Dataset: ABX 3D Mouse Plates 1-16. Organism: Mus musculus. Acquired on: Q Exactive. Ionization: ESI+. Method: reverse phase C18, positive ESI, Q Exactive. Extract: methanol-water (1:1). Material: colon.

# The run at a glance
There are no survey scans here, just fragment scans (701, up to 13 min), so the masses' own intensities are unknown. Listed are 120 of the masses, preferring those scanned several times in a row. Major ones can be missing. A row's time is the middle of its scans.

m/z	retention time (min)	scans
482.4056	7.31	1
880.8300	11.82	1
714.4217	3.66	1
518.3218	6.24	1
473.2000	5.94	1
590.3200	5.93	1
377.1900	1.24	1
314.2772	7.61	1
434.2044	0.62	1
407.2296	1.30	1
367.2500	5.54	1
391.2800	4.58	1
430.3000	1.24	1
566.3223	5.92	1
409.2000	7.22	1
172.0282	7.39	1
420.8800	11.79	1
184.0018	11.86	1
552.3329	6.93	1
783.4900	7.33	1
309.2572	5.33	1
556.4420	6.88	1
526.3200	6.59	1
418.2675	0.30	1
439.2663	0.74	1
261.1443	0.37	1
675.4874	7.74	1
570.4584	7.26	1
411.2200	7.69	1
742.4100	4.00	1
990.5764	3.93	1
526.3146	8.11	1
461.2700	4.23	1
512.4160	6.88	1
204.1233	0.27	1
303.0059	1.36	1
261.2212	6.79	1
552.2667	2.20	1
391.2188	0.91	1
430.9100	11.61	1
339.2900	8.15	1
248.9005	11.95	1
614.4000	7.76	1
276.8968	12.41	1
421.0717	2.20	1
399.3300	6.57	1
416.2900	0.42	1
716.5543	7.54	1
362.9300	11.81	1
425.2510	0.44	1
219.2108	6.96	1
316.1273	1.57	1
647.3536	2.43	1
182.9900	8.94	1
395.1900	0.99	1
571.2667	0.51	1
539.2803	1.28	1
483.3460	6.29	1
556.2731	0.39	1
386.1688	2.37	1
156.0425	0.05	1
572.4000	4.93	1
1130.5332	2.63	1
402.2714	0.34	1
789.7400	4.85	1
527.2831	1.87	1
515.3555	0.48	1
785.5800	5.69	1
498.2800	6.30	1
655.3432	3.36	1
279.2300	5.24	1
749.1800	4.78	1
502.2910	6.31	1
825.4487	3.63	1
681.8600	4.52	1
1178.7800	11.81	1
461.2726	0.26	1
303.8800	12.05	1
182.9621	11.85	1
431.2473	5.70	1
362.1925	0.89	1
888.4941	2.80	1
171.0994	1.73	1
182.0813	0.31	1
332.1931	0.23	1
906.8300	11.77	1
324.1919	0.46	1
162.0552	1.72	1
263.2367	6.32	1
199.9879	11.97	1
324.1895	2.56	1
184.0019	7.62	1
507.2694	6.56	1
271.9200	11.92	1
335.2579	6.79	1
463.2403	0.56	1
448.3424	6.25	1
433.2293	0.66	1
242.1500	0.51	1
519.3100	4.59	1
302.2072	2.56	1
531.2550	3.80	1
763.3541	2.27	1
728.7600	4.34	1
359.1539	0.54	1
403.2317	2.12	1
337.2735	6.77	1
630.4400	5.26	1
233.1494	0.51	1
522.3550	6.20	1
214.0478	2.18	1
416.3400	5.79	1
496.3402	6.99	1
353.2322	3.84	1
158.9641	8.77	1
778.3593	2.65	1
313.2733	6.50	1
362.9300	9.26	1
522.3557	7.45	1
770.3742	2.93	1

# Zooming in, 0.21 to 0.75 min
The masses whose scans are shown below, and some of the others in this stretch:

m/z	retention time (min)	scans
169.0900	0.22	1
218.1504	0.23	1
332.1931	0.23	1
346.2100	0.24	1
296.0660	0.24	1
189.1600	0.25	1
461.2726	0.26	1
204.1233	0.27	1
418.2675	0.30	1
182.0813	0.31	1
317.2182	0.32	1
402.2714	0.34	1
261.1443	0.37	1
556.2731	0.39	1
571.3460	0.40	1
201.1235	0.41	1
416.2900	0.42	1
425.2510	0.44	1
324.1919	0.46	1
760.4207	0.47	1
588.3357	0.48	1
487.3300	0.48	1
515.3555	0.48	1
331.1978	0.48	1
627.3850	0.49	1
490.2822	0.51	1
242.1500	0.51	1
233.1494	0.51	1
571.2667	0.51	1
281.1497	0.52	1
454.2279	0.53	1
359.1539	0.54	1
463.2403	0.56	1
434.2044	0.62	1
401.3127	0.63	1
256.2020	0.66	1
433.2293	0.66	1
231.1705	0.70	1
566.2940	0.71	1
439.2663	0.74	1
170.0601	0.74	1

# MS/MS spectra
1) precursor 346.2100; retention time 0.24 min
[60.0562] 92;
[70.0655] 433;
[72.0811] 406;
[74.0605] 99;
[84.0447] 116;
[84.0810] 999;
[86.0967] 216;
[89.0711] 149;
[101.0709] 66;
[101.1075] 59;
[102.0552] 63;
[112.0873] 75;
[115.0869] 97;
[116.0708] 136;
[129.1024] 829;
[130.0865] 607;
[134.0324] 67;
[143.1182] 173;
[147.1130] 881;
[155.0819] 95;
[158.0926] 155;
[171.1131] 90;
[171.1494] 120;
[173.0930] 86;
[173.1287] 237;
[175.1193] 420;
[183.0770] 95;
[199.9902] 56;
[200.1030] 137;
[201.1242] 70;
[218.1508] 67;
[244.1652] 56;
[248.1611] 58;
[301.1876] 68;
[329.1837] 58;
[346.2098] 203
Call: Ion formula probably C14H28N5O5+.
Annotated peaks:
- 346.2098 C14H28N5O5+ precursor
- 329.1837 C14H25N4O5+ (loss of NH3)
- 301.1876 C13H25N4O4+ (loss of CH3NO)
- 248.1611 C10H22N3O4+ (loss of C4H6N2O)
- 244.1652 C11H22N3O3+ (loss of C3H6N2O2)
- 218.1508 C9H20N3O3+ (loss of C5H8N2O2)
- 201.1242 C9H17N2O3+ (loss of C5H11N3O2)
- 200.1030 C8H14N3O3+ (loss of C6H14N2O2)
- 183.0770 C8H11N2O3+ (loss of C6H17N3O2)
- 175.1193 C6H15N4O2+ (loss of C8H13NO3)
- 173.1287 C8H17N2O2+ (loss of C6H11N3O3)
- 173.0930 C7H13N2O3+ (loss of C7H15N3O2)
- 171.1494 C9H19N2O+ (loss of C5H9N3O4)
- 171.1131 C8H15N2O2+ (loss of C6H13N3O3)
- 158.0926 C6H12N3O2+ (loss of C8H16N2O3)
- 155.0819 C7H11N2O2+ (loss of C7H17N3O3)
- 147.1130 C6H15N2O2+ (loss of C8H13N3O3)
- 143.1182 C7H15N2O+
- 130.0865 C6H12NO2+
- 129.1024 C6H13N2O+
- 116.0708 C5H10NO2+
- 115.0869 C5H11N2O+
- 112.0873 C5H10N3+
- 102.0552 C4H8NO2+
- 101.1075 C5H13N2+
- 101.0709 C4H9N2O+
- 89.0711 C3H9N2O+
- 86.0967 C5H12N+
- 84.0810 C5H10N+
- 84.0447 C4H6NO+
- 74.0605 C3H8NO+
- 72.0811 C4H10N+
- 70.0655 C4H8N+

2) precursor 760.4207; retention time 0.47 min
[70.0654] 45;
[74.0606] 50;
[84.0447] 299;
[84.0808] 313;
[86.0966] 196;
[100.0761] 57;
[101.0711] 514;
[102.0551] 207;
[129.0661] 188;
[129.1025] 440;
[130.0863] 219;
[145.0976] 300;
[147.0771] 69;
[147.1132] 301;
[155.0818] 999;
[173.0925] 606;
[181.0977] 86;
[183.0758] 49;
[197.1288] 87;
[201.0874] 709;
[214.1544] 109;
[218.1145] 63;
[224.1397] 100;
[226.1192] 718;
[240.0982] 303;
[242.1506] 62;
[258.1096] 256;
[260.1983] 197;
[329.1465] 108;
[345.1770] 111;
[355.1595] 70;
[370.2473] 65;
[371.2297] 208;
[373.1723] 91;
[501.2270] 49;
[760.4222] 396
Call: Ion C32H58N9O12+, likely [M+H]+ of C32H57N9O12; structure open. Class: Carboxylic acids and derivatives.
Annotated peaks:
- 760.4222 C32H58N9O12+ precursor
- 501.2270 C15H33N8O11+
- 370.2473 C18H28N9+
- 242.1506 C11H20N3O3+
- 240.0982 C10H14N3O4+
- 226.1192 C10H16N3O3+
- 224.1397 C11H18N3O2+
- 201.0874 C8H13N2O4+
- 197.1288 C10H17N2O2+
- 181.0977 C9H13N2O2+
- 173.0925 C7H13N2O3+
- 155.0818 C7H11N2O2+
- 147.1132 C6H15N2O2+
- 147.0771 C5H11N2O3+
- 145.0976 C6H13N2O2+
- 130.0863 C6H12NO2+
- 129.1025 C6H13N2O+
- 129.0661 C5H9N2O2+
- 102.0551 C4H8NO2+
- 101.0711 C4H9N2O+
- 100.0761 C5H10NO+
- 86.0966 C5H12N+
- 84.0808 C5H10N+
- 84.0447 C4H6NO+
- 74.0606 C3H8NO+
- 70.0654 C4H8N+

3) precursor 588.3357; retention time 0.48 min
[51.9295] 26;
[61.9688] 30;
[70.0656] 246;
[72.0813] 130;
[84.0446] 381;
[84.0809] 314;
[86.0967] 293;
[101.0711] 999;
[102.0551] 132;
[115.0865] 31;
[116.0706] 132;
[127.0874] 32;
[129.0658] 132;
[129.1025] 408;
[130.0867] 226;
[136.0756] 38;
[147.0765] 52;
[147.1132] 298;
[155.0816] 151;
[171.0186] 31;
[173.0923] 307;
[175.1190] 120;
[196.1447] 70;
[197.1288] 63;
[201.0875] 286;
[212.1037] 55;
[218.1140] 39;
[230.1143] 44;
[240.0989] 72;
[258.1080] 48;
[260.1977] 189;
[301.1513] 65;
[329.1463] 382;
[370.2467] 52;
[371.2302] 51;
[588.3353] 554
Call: Ion formula probably C25H46N7O9+. This ion alone may not settle the call.
Annotated peaks:
- 588.3353 C25H46N7O9+ precursor
- 371.2302 C17H31N4O5+
- 329.1463 C13H21N4O6+
- 301.1513 C12H21N4O5+
- 260.1977 C12H26N3O3+
- 258.1080 C10H16N3O5+
- 212.1037 C9H14N3O3+
- 201.0875 C8H13N2O4+
- 197.1288 C10H17N2O2+
- 196.1447 C10H18N3O+
- 175.1190 C6H15N4O2+
- 173.0923 C7H13N2O3+
- 155.0816 C7H11N2O2+
- 147.1132 C6H15N2O2+
- 147.0765 C5H11N2O3+
- 130.0867 C6H12NO2+
- 129.1025 C6H13N2O+
- 129.0658 C5H9N2O2+
- 116.0706 C5H10NO2+
- 102.0551 C4H8NO2+
- 101.0711 C4H9N2O+
- 86.0967 C5H12N+
- 84.0809 C5H10N+
- 84.0446 C4H6NO+
- 72.0813 C4H10N+
- 70.0656 C4H8N+

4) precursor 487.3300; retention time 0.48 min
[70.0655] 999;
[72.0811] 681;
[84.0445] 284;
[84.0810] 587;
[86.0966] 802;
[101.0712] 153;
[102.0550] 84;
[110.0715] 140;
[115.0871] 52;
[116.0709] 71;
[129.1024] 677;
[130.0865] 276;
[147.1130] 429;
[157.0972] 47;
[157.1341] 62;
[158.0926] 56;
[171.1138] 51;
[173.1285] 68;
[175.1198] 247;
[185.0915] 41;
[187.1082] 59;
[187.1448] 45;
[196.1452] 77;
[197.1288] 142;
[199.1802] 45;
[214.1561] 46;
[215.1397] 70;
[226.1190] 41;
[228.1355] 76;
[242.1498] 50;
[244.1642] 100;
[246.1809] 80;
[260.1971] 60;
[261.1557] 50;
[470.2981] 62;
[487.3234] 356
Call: Small ions: 173.1285 C8H17N2O2+, 158.0926 C6H12N3O2+, 157.1341 C8H17N2O+, 147.1130 C6H15N2O2+, 130.0865 C6H12NO2+, 129.1024 C6H13N2O+, 116.0709 C5H10NO2+, 115.0871 C5H11N2O+, 110.0715 C5H8N3+, 102.0550 C4H8NO2+, 101.0712 C4H9N2O+, 86.0966 C5H12N+, 84.0810 C5H10N+, 84.0445 C4H6NO+, 72.0811 C4H10N+, 70.0655 C4H8N+.

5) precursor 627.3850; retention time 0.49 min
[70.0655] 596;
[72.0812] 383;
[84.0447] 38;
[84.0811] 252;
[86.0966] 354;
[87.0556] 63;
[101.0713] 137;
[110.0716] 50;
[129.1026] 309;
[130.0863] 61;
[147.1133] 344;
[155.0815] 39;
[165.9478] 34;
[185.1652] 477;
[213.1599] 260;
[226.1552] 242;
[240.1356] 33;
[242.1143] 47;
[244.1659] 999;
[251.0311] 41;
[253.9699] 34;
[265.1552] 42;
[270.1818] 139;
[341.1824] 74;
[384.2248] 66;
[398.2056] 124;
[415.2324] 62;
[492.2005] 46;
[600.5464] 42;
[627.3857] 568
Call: Ion C28H51N8O8+, likely [M+H]+ of C28H50N8O8; structure open.
Annotated peaks:
- 627.3857 C28H51N8O8+ precursor
- 415.2324 C21H35O8+
- 398.2056 C19H30N2O7+•
- 384.2248 C17H30N5O5+
- 341.1824 C15H25N4O5+
- 270.1818 C13H24N3O3+
- 265.1552 C14H21N2O3+
- 244.1659 C11H22N3O3+
- 242.1143 C10H16N3O4+
- 226.1552 C11H20N3O2+
- 213.1599 C11H21N2O2+
- 185.1652 C10H21N2O+
- 147.1133 C6H15N2O2+
- 130.0863 C6H12NO2+
- 129.1026 C6H13N2O+
- 110.0716 C5H8N3+
- 101.0713 C4H9N2O+
- 87.0556 C3H7N2O+
- 86.0966 C5H12N+
- 84.0811 C5H10N+
- 72.0812 C4H10N+
- 70.0655 C4H8N+

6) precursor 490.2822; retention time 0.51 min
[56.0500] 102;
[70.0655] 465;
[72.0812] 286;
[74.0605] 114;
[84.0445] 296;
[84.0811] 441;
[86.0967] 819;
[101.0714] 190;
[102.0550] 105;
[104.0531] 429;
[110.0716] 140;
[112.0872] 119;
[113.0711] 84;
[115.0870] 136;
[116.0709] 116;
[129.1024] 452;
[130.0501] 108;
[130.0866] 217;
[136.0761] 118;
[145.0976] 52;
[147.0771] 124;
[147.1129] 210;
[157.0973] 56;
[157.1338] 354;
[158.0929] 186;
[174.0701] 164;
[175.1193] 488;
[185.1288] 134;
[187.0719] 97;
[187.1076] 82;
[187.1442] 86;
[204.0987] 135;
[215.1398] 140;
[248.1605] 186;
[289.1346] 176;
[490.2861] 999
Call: Small ions: 158.0929 C6H12N3O2+, 157.1338 C8H17N2O+, 157.0973 C7H13N2O2+, 147.1129 C6H15N2O2+, 147.0771 C5H11N2O3+, 145.0976 C6H13N2O2+, 136.0761 C8H10NO+, 130.0866 C6H12NO2+, 130.0501 C5H8NO3+, 129.1024 C6H13N2O+, 116.0709 C5H10NO2+, 115.0870 C5H11N2O+, 113.0711 C5H9N2O+, 112.0872 C5H10N3+, 110.0716 C5H8N3+, 102.0550 C4H8NO2+, 101.0714 C4H9N2O+, 86.0967 C5H12N+, 84.0811 C5H10N+, 84.0445 C4H6NO+, 74.0605 C3H8NO+, 72.0812 C4H10N+, 70.0655 C4H8N+, 56.0500 C3H6N+.

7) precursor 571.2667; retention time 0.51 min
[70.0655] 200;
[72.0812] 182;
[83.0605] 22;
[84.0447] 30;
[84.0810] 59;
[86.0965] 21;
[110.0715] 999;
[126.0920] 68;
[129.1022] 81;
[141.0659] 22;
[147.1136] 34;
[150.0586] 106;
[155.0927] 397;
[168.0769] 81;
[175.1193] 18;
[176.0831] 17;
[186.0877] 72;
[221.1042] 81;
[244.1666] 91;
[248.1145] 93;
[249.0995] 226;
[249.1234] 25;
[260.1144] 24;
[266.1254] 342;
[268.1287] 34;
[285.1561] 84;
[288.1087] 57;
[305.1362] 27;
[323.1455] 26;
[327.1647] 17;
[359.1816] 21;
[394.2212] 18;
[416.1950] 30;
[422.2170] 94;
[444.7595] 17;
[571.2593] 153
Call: [M+H]+ of C23H38N8O7S; probably CSCCC(NC(=O)C(NC(=O)CNC(=O)C(CCC(N)=O)NC(=O)C(N)Cc1cnc[nH]1)C(C)C)C(=O)O or a near isomer.
Annotated peaks:
- 285.1561 C12H21N4O4+
- 266.1254 C11H16N5O3+
- 249.0995 C11H13N4O3+
- 248.1145 C11H14N5O2+
- 244.1666 C11H22N3O3+
- 221.1042 C10H13N4O2+
- 186.0877 C7H12N3O3+
- 168.0769 C7H10N3O2+
- 155.0927 C6H11N4O+
- 150.0586 C5H12NO2S+
- 129.1022 C6H13N2O+
- 126.0920 C7H12NO+
- 110.0715 C5H8N3+
- 84.0810 C5H10N+
- 72.0812 C4H10N+
- 70.0655 C4H8N+

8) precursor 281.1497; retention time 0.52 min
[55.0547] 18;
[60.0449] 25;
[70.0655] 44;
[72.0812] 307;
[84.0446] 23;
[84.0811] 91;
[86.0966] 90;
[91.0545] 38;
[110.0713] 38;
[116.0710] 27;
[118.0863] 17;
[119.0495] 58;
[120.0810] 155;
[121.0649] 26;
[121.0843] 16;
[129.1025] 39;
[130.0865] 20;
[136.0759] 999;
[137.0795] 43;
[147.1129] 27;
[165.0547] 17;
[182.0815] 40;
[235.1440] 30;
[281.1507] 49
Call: [M+H]+ of C14H20N2O4; a weak lead is Val-Tyr, CC(C)C(N)C(=O)NC(Cc1ccc(O)cc1)C(=O)O or something close to it. Class: Carboxylic acids and derivatives.
Annotated peaks:
- 281.1507 C14H21N2O4+ precursor
- 136.0759 C8H10NO+ (loss of C6H11NO3)
- 120.0810 C8H10N+ (loss of C6H11NO4)
- 119.0495 C8H7O+ (loss of C6H14N2O3)
- 86.0966 C5H12N+ (loss of C9H9NO4)
- 84.0811 C5H10N+ (loss of C9H11NO4)
- 72.0812 C4H10N+
- 70.0655 C4H8N+
Candidates for C14H20N2O4 [M+H]+, with the chance of each:
- 0.22 Val-Tyr, CC(C)C(N)C(=O)NC(Cc1ccc(O)cc1)C(=O)O
- 0.05 Tyrosyl-Valine, CC(C)C(NC(=O)C(N)Cc1ccc(O)cc1)C(=O)O
- 0.73 not listed

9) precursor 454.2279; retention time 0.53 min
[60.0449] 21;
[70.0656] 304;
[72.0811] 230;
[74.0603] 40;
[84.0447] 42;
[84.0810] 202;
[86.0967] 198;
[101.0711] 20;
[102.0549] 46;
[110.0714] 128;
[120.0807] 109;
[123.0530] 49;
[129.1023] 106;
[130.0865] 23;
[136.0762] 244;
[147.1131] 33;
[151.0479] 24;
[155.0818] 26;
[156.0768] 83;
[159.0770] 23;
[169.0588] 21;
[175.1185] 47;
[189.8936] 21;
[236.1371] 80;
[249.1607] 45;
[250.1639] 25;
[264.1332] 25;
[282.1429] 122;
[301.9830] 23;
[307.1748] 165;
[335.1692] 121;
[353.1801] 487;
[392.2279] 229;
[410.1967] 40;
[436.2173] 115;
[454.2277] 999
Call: Ion formula probably C18H33N5NaO7+.
Annotated peaks:
- 454.2277 C18H33N5NaO7+ precursor
- 436.2173 C18H31N5NaO6+ (loss of H2O)
- 392.2279 C17H31N5NaO4+ (loss of CH2O3)
- 353.1801 C14H26N4NaO5+ (loss of C4H7NO2)
- 335.1692 C14H24N4NaO4+ (loss of C4H9NO3)
- 282.1429 C11H21N3NaO4+ (loss of C7H12N2O3)
- 264.1332 C11H19N3NaO3+ (loss of C7H14N2O4)
- 250.1639 C10H21N5NaO+
- 249.1607 C14H21N2O2+
- 236.1371 C10H19N3NaO2+
- 175.1185 C6H15N4O2+
- 169.0588 C5H10N2NaO3+
- 159.0770 C6H11N2O3+
- 156.0768 C6H10N3O2+
- 155.0818 C7H11N2O2+
- 151.0479 C5H8N2NaO2+
- 147.1131 C6H15N2O2+
- 136.0762 C8H10NO+
- 130.0865 C6H12NO2+
- 129.1023 C6H13N2O+
- 123.0530 C4H8N2NaO+
- 120.0807 C8H10N+
- 110.0714 C5H8N3+
- 102.0549 C4H8NO2+
- 101.0711 C4H9N2O+
- 86.0967 C5H12N+
- 84.0810 C5H10N+
- 84.0447 C4H6NO+
- 74.0603 C3H8NO+
- 72.0811 C4H10N+
- 70.0656 C4H8N+
- 60.0449 C2H6NO+
Candidates for C18H33N5O7 [M+Na]+, with the chance of each:
- 0.09 CC(C)CC(NC(=O)C(N)CCC(N)=O)C(=O)NC(C)C(=O)NC(C(=O)O)C(C)O (in silico)
- 0.04 CCC(C)C(NC(=O)C(N)CCC(N)=O)C(=O)NC(C)C(=O)NC(C(=O)O)C(C)O (in silico)
- 0.87 not listed

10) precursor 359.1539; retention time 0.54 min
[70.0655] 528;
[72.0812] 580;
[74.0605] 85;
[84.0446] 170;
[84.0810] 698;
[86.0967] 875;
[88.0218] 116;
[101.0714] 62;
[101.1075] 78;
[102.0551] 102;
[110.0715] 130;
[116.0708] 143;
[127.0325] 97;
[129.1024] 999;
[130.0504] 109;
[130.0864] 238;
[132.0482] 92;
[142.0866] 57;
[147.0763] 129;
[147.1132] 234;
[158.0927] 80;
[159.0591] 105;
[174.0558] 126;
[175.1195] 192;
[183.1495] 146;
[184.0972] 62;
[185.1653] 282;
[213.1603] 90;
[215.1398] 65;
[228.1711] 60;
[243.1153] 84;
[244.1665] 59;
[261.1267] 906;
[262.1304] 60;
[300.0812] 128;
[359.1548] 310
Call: Formula candidates: C18H23N4O2S+ 0.66. If right, neutral C18H22N4O2S, [M+H]+. Assuming C18H23N4O2S+: fragment formulas: 300.0812 C15H14N3O2S+, 183.1495 C10H19N2O+, 175.1195 C6H15N4O2+, 174.0558 C10H8NO2+, 159.0591 C6H11N2OS+, 158.0927 C6H12N3O2+, 147.1132 C6H15N2O2+, 142.0866 C7H12NO2+, 132.0482 C5H10NOS+, 130.0864 C6H12NO2+, 129.1024 C6H13N2O+, 127.0325 C5H7N2S+, 116.0708 C5H10NO2+, 110.0715 C5H8N3+, 102.0551 C4H8NO2+, 101.1075 C5H13N2+, 101.0714 C4H9N2O+, 88.0218 C3H6NS+, 86.0967 C5H12N+, 84.0810 C5H10N+, 84.0446 C4H6NO+, 74.0605 C3H8NO+, 72.0812 C4H10N+, 70.0655 C4H8N+. Mass differences fit C3H9N to 300.0812.

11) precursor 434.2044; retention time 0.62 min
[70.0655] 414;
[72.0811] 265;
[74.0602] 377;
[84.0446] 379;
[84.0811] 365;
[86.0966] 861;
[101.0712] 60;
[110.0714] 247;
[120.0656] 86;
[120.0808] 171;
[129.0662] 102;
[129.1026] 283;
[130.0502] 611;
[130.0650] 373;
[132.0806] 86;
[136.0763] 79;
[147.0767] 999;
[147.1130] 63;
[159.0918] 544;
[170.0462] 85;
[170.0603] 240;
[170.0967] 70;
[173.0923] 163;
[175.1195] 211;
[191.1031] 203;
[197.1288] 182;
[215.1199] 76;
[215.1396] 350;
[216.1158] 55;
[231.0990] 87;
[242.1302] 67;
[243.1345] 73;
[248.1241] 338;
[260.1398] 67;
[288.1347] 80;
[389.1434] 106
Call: [M+H]+ of C20H27N5O6; probably CC(O)C(NC(=O)C(N)Cc1c[nH]c2ccccc12)C(=O)NC(CCC(N)=O)C(=O)O or a near isomer.
Annotated peaks:
- 288.1347 C15H18N3O3+ (loss of C5H10N2O3)
- 260.1398 C14H18N3O2+ (loss of C6H10N2O4)
- 248.1241 C9H18N3O5+ (loss of C11H10N2O)
- 243.1345 C11H19N2O4+ (loss of C9H9N3O2)
- 215.1396 C10H19N2O3+
- 197.1288 C10H17N2O2+
- 191.1031 C7H15N2O4+
- 175.1195 C6H15N4O2+
- 173.0923 C7H13N2O3+
- 170.0967 C12H12N+
- 170.0603 C11H8NO+
- 159.0918 C10H11N2+
- 147.1130 C6H15N2O2+
- 147.0767 C5H11N2O3+
- 136.0763 C8H10NO+
- 132.0806 C9H10N+
- 130.0650 C9H8N+
- 130.0502 C5H8NO3+
- 129.1026 C6H13N2O+
- 129.0662 C5H9N2O2+
- 120.0808 C8H10N+
- 120.0656 C4H10NO3+
- 110.0714 C5H8N3+
- 101.0712 C4H9N2O+
- 86.0966 C5H12N+
- 84.0811 C5H10N+
- 84.0446 C4H6NO+
- 74.0602 C3H8NO+
- 72.0811 C4H10N+
- 70.0655 C4H8N+

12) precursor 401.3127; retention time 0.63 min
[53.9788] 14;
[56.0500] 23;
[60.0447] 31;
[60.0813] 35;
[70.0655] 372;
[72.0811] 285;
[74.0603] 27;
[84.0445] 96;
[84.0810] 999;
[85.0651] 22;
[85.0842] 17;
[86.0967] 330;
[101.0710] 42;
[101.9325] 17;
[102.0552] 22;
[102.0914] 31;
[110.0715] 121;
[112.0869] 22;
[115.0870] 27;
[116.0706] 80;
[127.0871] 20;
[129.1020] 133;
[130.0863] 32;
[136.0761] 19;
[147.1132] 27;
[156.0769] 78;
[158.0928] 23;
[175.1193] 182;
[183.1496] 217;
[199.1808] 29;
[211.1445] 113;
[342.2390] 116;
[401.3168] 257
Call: Ion formula probably C20H41N4O4+.
Annotated peaks:
- 401.3168 C20H41N4O4+ precursor
- 342.2390 C17H32N3O4+ (loss of C3H9N)
- 211.1445 C11H19N2O2+ (loss of C9H22N2O2)
- 183.1496 C10H19N2O+
- 175.1193 C6H15N4O2+
- 156.0769 C6H10N3O2+
- 129.1020 C6H13N2O+
- 116.0706 C5H10NO2+
- 110.0715 C5H8N3+
- 101.0710 C4H9N2O+
- 86.0967 C5H12N+
- 84.0810 C5H10N+
- 84.0445 C4H6NO+
- 72.0811 C4H10N+
- 70.0655 C4H8N+

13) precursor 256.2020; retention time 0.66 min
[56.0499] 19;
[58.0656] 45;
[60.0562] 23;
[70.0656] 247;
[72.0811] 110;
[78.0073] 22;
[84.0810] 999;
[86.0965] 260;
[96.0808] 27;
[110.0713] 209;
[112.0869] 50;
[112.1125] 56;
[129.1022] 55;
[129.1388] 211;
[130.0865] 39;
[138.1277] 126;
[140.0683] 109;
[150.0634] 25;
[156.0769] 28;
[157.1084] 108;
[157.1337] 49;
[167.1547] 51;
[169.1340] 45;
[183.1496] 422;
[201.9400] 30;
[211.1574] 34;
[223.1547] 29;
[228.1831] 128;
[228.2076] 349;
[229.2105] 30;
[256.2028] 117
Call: Ion formula probably C13H26N3O2+.
Annotated peaks:
- 256.2028 C13H26N3O2+ precursor
- 228.2076 C12H26N3O+ (loss of CO)
- 183.1496 C10H19N2O+ (loss of C3H7NO)
- 169.1340 C9H17N2O+ (loss of C4H9NO)
- 167.1547 C10H19N2+ (loss of C3H7NO2)
- 157.1337 C8H17N2O+ (loss of C5H9NO)
- 138.1277 C9H16N+ (loss of C4H10N2O2)
- 129.1388 C7H17N2+ (loss of C6H9NO2)
- 129.1022 C6H13N2O+ (loss of C7H13NO)
- 112.1125 C7H14N+ (loss of C6H12N2O2)
- 112.0869 C5H10N3+ (loss of C8H16O2)
- 110.0713 C5H8N3+ (loss of C8H18O2)
- 86.0965 C5H12N+ (loss of C8H14N2O2)
- 84.0810 C5H10N+ (loss of C8H16N2O2)
- 72.0811 C4H10N+ (loss of C9H16N2O2)
- 70.0656 C4H8N+ (loss of C9H18N2O2)
- 58.0656 C3H8N+ (loss of C10H18N2O2)

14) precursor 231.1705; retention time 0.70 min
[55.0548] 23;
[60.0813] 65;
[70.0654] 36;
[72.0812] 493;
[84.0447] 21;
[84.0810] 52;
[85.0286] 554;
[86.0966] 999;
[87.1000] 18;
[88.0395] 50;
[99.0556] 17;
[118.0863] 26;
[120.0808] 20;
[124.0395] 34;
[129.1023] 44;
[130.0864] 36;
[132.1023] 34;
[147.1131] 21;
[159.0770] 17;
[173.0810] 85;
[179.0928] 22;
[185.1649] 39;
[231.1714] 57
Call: [M+H]+ of C11H22N2O3; a weak lead is ValylIsoleucine, CCC(C)C(NC(=O)C(N)C(C)C)C(=O)O or something close to it. Class: Carboxylic acids and derivatives.
Annotated peaks:
- 231.1714 C11H23N2O3+ precursor
- 129.1023 C6H13N2O+ (loss of C5H10O2)
- 88.0395 C3H6NO2+ (loss of C8H17NO)
- 86.0966 C5H12N+ (loss of C6H11NO3)
- 85.0286 C4H5O2+ (loss of C7H18N2O)
- 84.0810 C5H10N+ (loss of C6H13NO3)
- 72.0812 C4H10N+ (loss of C7H13NO3)
- 60.0813 C3H10N+ (loss of C8H13NO3)

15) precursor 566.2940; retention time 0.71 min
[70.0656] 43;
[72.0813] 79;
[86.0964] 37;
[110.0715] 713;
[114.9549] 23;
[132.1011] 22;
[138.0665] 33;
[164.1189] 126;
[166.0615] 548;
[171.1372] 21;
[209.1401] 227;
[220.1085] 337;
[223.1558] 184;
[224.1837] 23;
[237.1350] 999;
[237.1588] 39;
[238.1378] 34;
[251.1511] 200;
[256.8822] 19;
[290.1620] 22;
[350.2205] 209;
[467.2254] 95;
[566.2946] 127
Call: Ion formula probably C25H40N7O8+.
Annotated peaks:
- 566.2946 C25H40N7O8+ precursor
- 467.2254 C20H31N6O7+ (loss of C5H9NO)
- 251.1511 C12H19N4O2+
- 237.1350 C11H17N4O2+
- 223.1558 C11H19N4O+
- 220.1085 C11H14N3O2+
- 209.1401 C10H17N4O+
- 166.0615 C7H8N3O2+
- 164.1189 C9H14N3+
- 110.0715 C5H8N3+
- 72.0813 C4H10N+
- 70.0656 C4H8N+

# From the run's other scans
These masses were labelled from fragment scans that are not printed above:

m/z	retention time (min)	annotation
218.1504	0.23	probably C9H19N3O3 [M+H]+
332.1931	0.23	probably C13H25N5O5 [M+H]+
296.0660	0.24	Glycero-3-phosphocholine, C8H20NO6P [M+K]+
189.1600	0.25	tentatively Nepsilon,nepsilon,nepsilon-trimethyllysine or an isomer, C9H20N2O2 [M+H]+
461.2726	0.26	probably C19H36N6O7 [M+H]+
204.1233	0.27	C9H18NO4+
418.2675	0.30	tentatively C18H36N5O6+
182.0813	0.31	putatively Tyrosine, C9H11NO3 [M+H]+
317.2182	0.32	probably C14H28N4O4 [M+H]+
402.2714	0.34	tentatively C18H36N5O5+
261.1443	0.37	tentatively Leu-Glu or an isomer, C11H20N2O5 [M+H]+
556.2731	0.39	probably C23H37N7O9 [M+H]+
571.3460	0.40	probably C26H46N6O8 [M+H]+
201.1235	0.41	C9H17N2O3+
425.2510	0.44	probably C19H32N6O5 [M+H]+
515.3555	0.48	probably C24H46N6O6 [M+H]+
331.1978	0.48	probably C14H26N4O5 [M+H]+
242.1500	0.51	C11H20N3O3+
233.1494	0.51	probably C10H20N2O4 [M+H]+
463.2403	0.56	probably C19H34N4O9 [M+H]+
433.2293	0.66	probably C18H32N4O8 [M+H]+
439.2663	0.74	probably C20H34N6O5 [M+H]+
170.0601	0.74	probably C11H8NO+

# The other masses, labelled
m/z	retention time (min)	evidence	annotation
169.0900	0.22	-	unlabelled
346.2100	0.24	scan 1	tentatively C14H28N5O5+
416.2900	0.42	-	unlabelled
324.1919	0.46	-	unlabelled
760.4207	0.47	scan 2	probably C32H57N9O12 [M+H]+
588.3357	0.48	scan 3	tentatively C25H46N7O9+
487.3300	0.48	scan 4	unlabelled
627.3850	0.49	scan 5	probably C28H50N8O8 [M+H]+
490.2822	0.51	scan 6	unlabelled
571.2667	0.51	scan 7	likely CSCCC(NC(=O)C(NC(=O)CNC(=O)C(CCC(N)=O)NC(=O)C(N)Cc1cnc[nH]1)C(C)C)C(=O)O or an isomer, C23H38N8O7S [M+H]+
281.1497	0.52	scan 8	tentatively Val-Tyr or an isomer, C14H20N2O4 [M+H]+
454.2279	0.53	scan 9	tentatively C18H33N5NaO7+
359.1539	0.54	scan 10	unlabelled
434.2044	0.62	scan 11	likely CC(O)C(NC(=O)C(N)Cc1c[nH]c2ccccc12)C(=O)NC(CCC(N)=O)C(=O)O or an isomer, C20H27N5O6 [M+H]+
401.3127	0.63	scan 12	tentatively C20H41N4O4+
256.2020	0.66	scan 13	tentatively C13H26N3O2+
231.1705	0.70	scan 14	tentatively ValylIsoleucine or an isomer, C11H22N2O3 [M+H]+
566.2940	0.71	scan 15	tentatively C25H40N7O8+